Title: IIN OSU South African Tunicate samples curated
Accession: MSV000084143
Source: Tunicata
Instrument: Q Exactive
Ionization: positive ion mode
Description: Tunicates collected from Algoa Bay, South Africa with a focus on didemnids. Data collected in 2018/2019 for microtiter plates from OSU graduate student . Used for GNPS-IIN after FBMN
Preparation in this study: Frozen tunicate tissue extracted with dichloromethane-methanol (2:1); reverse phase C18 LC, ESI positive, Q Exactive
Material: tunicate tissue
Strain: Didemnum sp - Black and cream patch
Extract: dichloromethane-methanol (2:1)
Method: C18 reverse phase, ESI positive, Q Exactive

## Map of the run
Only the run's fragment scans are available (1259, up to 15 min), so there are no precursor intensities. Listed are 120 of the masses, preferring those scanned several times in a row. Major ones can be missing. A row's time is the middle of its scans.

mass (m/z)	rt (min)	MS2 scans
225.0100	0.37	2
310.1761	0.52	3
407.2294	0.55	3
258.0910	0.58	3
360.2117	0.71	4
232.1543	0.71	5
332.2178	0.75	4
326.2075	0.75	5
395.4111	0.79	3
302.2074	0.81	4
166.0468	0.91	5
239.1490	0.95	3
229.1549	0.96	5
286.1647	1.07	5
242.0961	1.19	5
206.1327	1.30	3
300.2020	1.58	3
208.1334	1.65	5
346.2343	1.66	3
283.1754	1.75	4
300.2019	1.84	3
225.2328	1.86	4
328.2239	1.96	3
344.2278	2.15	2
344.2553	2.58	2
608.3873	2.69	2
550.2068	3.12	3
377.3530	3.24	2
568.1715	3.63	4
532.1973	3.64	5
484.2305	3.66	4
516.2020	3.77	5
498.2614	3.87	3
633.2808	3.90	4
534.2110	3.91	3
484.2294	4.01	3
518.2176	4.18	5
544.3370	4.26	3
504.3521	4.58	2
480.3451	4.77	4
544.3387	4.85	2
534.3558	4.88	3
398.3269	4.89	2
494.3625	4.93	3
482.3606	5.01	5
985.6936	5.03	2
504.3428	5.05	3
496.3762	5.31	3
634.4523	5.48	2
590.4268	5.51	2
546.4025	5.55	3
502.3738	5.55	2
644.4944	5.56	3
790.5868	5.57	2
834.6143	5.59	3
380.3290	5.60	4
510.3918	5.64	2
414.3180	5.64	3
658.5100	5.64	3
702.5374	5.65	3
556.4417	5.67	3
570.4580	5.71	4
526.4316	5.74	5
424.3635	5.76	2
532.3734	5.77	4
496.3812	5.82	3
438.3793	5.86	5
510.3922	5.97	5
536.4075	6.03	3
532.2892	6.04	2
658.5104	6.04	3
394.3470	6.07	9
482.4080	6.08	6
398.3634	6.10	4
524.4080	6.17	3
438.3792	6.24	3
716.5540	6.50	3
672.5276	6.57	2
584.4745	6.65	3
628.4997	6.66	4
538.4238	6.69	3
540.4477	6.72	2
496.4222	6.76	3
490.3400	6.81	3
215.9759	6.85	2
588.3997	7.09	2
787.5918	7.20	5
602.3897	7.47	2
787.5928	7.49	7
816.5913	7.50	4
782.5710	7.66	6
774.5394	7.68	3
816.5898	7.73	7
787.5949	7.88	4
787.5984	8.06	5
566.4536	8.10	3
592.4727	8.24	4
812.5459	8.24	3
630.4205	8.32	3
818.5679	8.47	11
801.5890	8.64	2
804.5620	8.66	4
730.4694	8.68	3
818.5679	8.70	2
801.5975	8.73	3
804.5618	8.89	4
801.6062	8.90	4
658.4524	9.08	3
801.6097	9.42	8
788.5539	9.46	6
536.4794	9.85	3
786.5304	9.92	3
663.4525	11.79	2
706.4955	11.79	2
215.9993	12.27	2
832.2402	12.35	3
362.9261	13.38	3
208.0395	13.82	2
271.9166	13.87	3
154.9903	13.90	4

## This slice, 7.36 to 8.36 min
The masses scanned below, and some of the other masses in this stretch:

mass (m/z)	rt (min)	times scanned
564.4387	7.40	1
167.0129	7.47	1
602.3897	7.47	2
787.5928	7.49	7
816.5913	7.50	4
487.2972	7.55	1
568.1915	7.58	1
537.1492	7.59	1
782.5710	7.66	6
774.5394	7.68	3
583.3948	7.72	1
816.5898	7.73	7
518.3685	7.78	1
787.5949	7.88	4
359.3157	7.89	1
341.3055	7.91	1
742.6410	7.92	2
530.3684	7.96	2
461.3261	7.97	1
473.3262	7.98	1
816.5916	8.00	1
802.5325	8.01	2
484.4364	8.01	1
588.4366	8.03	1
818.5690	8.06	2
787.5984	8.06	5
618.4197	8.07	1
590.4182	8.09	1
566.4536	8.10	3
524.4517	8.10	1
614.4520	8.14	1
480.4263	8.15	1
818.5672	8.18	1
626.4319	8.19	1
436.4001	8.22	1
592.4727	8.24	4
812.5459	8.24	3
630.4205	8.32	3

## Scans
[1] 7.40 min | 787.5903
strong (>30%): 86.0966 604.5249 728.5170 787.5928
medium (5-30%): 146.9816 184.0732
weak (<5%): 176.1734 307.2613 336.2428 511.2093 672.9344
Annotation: Neutral losses: C3H9N to 728.5170. Low-mass fragments fit 86.0966 C5H12N+. No confident formula. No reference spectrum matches.

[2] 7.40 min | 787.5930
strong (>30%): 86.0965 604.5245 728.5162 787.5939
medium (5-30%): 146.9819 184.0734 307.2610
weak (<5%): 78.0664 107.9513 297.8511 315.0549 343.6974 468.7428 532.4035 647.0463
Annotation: Neutral losses: C3H9N to 728.5162. Low-mass fragments fit 86.0965 C5H12N+. No confident formula. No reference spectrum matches.

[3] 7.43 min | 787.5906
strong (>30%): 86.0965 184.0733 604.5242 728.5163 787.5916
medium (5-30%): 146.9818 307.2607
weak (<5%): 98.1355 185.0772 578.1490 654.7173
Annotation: Neutral losses: C3H9N to 728.5163. Low-mass fragments fit 86.0965 C5H12N+. No confident formula. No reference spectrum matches.

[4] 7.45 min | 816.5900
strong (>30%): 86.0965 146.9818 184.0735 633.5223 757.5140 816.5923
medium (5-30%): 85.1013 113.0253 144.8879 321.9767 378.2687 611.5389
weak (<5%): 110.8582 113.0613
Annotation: Neutral losses: C3H9N to 757.5140. Fragment formulas: 757.5140 C43H75NaO7P+, 146.9818 C2H5NaO4P+, 86.0965 C5H12N+, 85.1013 C6H13+. Ion formula probably C46H84NNaO7P+.

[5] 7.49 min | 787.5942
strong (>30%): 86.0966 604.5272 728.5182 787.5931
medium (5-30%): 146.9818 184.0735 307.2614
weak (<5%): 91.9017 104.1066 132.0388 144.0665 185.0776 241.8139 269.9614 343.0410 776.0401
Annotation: Neutral losses: C3H9N to 728.5182. Low-mass fragments fit 86.0966 C5H12N+. No confident formula. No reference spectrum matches.

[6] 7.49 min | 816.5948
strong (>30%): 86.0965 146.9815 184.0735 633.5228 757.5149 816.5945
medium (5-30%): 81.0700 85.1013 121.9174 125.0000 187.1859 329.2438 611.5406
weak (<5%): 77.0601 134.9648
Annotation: Low-mass fragments fit 86.0965 C5H12N+, 85.1013 C6H13+, 81.0700 C6H9+. No confident formula. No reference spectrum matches.

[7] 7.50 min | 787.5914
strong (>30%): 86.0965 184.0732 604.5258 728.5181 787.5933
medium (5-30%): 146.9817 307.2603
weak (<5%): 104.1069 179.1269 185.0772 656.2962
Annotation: Neutral losses: C3H9N to 728.5181. Low-mass fragments fit 86.0965 C5H12N+. No confident formula. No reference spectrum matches.

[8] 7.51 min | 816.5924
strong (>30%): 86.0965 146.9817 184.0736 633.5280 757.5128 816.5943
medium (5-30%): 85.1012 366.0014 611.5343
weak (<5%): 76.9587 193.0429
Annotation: Ion formula probably C46H84NNaO7P+. A better scan would help confirm this.

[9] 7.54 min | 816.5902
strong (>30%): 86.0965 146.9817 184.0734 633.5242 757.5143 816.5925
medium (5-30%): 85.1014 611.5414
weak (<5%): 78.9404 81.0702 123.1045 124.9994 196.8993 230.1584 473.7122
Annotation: Neutral losses: C3H9N to 757.5143. Ion formula probably C46H84NNaO7P+.

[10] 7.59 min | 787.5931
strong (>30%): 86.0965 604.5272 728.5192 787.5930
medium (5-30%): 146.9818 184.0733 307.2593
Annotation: Neutral losses: C3H9N to 728.5192. Low-mass fragments fit 86.0965 C5H12N+. No confident formula. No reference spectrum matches.

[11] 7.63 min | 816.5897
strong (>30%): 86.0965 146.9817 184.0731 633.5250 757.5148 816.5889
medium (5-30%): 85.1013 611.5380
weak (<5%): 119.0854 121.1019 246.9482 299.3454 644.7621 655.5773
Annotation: Neutral losses: C3H9N to 757.5148. Assigned product ions: 757.5148 C43H75NaO7P+, 146.9817 C2H5NaO4P+, 86.0965 C5H12N+, 85.1013 C6H13+. Ion formula probably C46H84NNaO7P+.

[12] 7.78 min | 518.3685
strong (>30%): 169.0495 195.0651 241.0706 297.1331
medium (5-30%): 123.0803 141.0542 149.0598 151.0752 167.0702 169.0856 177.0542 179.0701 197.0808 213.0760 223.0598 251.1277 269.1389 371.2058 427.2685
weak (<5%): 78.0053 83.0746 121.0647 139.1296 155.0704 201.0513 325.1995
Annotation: Assigned ions: 241.0706 C11H13O6+, 195.0651 C10H11O4+. Likely formula C27H48O8 ([M+NH4]+, ion C27H52NO8+).

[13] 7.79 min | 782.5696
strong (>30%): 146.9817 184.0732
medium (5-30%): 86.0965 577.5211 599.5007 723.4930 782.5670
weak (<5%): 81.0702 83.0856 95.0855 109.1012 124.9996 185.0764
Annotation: Fragment formulas: 146.9817 C2H5NaO4P+, 86.0965 C5H12N+. Ion formula C42H82NNaO8P+; adduct and structure open. Class: Glycerophospholipids.

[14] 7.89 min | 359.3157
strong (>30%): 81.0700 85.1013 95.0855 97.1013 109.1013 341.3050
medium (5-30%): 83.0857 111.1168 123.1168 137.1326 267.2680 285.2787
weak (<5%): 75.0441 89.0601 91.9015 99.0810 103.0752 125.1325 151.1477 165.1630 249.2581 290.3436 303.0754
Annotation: Neutral losses: H2O (water) to 341.3050. Level 3: C21H42O4 | [M+H]+ | MG 18:0 or isomer. Belongs to monoacylglycerol.

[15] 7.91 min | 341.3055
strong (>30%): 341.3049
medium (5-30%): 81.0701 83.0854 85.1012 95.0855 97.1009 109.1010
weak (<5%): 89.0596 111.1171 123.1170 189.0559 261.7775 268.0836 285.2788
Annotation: Comes out with scan 14, and the two masses fit one molecule, C21H42O4, as [M+H]+ there and [M+H-H2O]+ here. That would make the ion C21H41O3+.

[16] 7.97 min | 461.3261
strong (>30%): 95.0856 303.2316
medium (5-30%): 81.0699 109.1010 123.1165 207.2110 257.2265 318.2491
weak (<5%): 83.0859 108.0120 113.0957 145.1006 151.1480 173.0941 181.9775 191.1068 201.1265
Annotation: Fragments: 303.2316 C20H31O2+, 95.0856 C7H11+. Level 4: C28H45O5+.

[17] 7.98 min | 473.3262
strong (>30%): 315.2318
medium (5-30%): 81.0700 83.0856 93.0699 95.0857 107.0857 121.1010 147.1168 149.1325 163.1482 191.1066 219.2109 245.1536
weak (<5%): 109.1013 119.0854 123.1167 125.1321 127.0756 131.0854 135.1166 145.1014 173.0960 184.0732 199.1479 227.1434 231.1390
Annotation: Peaks explained: 315.2318 C21H31O2+, 245.1536 C16H21O2+, 191.1066 C12H15O2+, 149.1325 C11H17+, 107.0857 C8H11+, 83.0856 C6H11+. [M+H]+ of C29H44O5; a weak lead is CC(C)C(C)C=CC(C)C1CCC2C(=CC(=O)OC3(C)CCC(C)(O)CC3=O)C(=O)CCC21C or something close to it.

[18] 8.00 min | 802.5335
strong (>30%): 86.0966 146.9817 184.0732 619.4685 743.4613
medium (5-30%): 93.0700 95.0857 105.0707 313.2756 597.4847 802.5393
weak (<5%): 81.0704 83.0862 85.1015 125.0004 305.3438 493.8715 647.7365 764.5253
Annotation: Likely formula C44H78NO8P ([M+Na]+, ion C44H78NNaO8P+). Class: Glycerophospholipids.

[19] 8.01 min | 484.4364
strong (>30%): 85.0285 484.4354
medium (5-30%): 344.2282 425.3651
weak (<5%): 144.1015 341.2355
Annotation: Fragments: 425.3651 C26H49O4+, 85.0285 C4H5O2+. acylcarnitine; CAR 22:0; C29H57NO4; [M+H]+. The spectrum gives chain length, not branching or attachment site.

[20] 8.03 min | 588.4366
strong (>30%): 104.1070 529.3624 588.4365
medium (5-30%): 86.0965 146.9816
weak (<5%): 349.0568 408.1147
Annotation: Neutral losses: C3H9N to 529.3624. Fragments: 529.3624 C27H55NaO6P+, 104.1070 C5H14NO+, 86.0965 C5H12N+. Likely the lipid LPC O-22:0 (C30H64NO6P, [M+Na]+).

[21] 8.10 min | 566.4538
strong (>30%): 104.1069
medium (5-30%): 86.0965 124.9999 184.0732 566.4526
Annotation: Comes out with scan 20, and the two masses fit one molecule, C30H64NO6P, as [M+Na]+ there and [M+H]+ here. So this ion is probably C30H65NO6P+.

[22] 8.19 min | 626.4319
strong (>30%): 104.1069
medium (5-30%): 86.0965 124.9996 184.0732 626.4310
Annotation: Low-mass fragments fit 104.1069 C5H14NO+, 86.0965 C5H12N+. No confident formula. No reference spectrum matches.

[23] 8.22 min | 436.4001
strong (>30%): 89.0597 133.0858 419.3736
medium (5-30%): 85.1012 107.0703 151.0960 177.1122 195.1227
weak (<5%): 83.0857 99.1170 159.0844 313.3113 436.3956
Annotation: Neutral losses: NH3 to 419.3736. Peaks explained: 419.3736 C24H51O5+, 195.1227 C8H19O5+, 85.1012 C6H13+. Likely 2-[2-[2-(2-hexadecoxyethoxy)ethoxy]ethoxy]ethanol, CCCCCCCCCCCCCCCCOCCOCCOCCOCCO or a close isomer (C24H50O5, [M+NH4]+). Class: Organooxygen compounds.

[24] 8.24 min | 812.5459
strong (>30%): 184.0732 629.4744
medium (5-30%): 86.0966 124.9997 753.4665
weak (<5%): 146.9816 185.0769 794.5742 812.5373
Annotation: Fragments: 753.4665 C41H70O10P+, 184.0732 C5H15NO4P+, 124.9997 C2H6O4P+, 86.0966 C5H12N+. Ion formula C44H79NO10P+; adduct and structure open. Class: Glycerophospholipids.

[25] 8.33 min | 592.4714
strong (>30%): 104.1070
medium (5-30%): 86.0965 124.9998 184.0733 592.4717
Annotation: Assigned ions: 184.0733 C5H15NO4P+, 104.1070 C5H14NO+. [M+H]+ of LPC O-24:1, C32H66NO6P.

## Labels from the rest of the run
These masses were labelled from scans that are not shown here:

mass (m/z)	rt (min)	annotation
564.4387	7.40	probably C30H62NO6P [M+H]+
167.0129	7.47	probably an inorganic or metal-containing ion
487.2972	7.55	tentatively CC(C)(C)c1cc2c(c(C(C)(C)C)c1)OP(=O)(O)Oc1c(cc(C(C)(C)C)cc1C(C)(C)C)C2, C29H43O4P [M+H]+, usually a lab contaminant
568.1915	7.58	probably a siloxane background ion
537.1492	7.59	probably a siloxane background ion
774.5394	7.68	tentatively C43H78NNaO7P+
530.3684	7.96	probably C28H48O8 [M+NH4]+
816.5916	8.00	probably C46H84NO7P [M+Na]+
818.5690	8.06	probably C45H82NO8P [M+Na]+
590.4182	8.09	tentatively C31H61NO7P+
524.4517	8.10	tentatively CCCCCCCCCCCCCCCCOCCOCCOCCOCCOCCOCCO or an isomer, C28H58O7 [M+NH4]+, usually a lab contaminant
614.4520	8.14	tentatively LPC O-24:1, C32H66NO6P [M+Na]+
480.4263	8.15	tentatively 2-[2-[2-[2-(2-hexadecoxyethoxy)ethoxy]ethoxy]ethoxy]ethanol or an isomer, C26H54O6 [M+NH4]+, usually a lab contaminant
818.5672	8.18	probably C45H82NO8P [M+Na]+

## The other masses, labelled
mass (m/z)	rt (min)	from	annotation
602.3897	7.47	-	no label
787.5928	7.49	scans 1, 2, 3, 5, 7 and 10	no label
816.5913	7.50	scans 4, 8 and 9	tentatively C46H84NNaO7P+
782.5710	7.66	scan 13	C42H82NNaO8P+
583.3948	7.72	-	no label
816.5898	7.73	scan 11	tentatively C46H84NNaO7P+
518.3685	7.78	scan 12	probably C27H48O8 [M+NH4]+
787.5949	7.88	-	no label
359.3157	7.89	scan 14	tentatively MG 18:0 or an isomer, C21H42O4 [M+H]+
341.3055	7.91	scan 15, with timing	probably [M+H-H2O]+ of the molecule that gives 359.3157 (tentatively MG 18:0 or an isomer)
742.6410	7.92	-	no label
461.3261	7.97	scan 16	C28H45O5+
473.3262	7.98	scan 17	tentatively CC(C)C(C)C=CC(C)C1CCC2C(=CC(=O)OC3(C)CCC(C)(O)CC3=O)C(=O)CCC21C or an isomer, C29H44O5 [M+H]+
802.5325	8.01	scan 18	probably C44H78NO8P [M+Na]+
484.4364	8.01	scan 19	CAR 22:0, C29H57NO4 [M+H]+
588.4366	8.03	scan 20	likely LPC O-22:0, C30H64NO6P [M+Na]+
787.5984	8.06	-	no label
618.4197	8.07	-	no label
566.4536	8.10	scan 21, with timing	probably [M+H]+ of the molecule that gives 588.4366 (likely LPC O-22:0)
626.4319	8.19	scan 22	no label
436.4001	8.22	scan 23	likely 2-[2-[2-(2-hexadecoxyethoxy)ethoxy]ethoxy]ethanol or an isomer, C24H50O5 [M+NH4]+, usually a lab contaminant
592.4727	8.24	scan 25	LPC O-24:1, C32H66NO6P [M+H]+
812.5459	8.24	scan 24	C44H79NO10P+
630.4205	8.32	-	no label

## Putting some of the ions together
- At 7.89 min, 2 masses probably come from one molecule, tentatively MG 18:0 or an isomer (C21H42O4): 359.3157 [M+H]+ and 341.3055 [M+H-H2O]+.
- At 8.03 min, 2 masses probably come from one molecule, likely LPC O-22:0 (C30H64NO6P): 588.4366 [M+Na]+ and 566.4536 [M+H]+.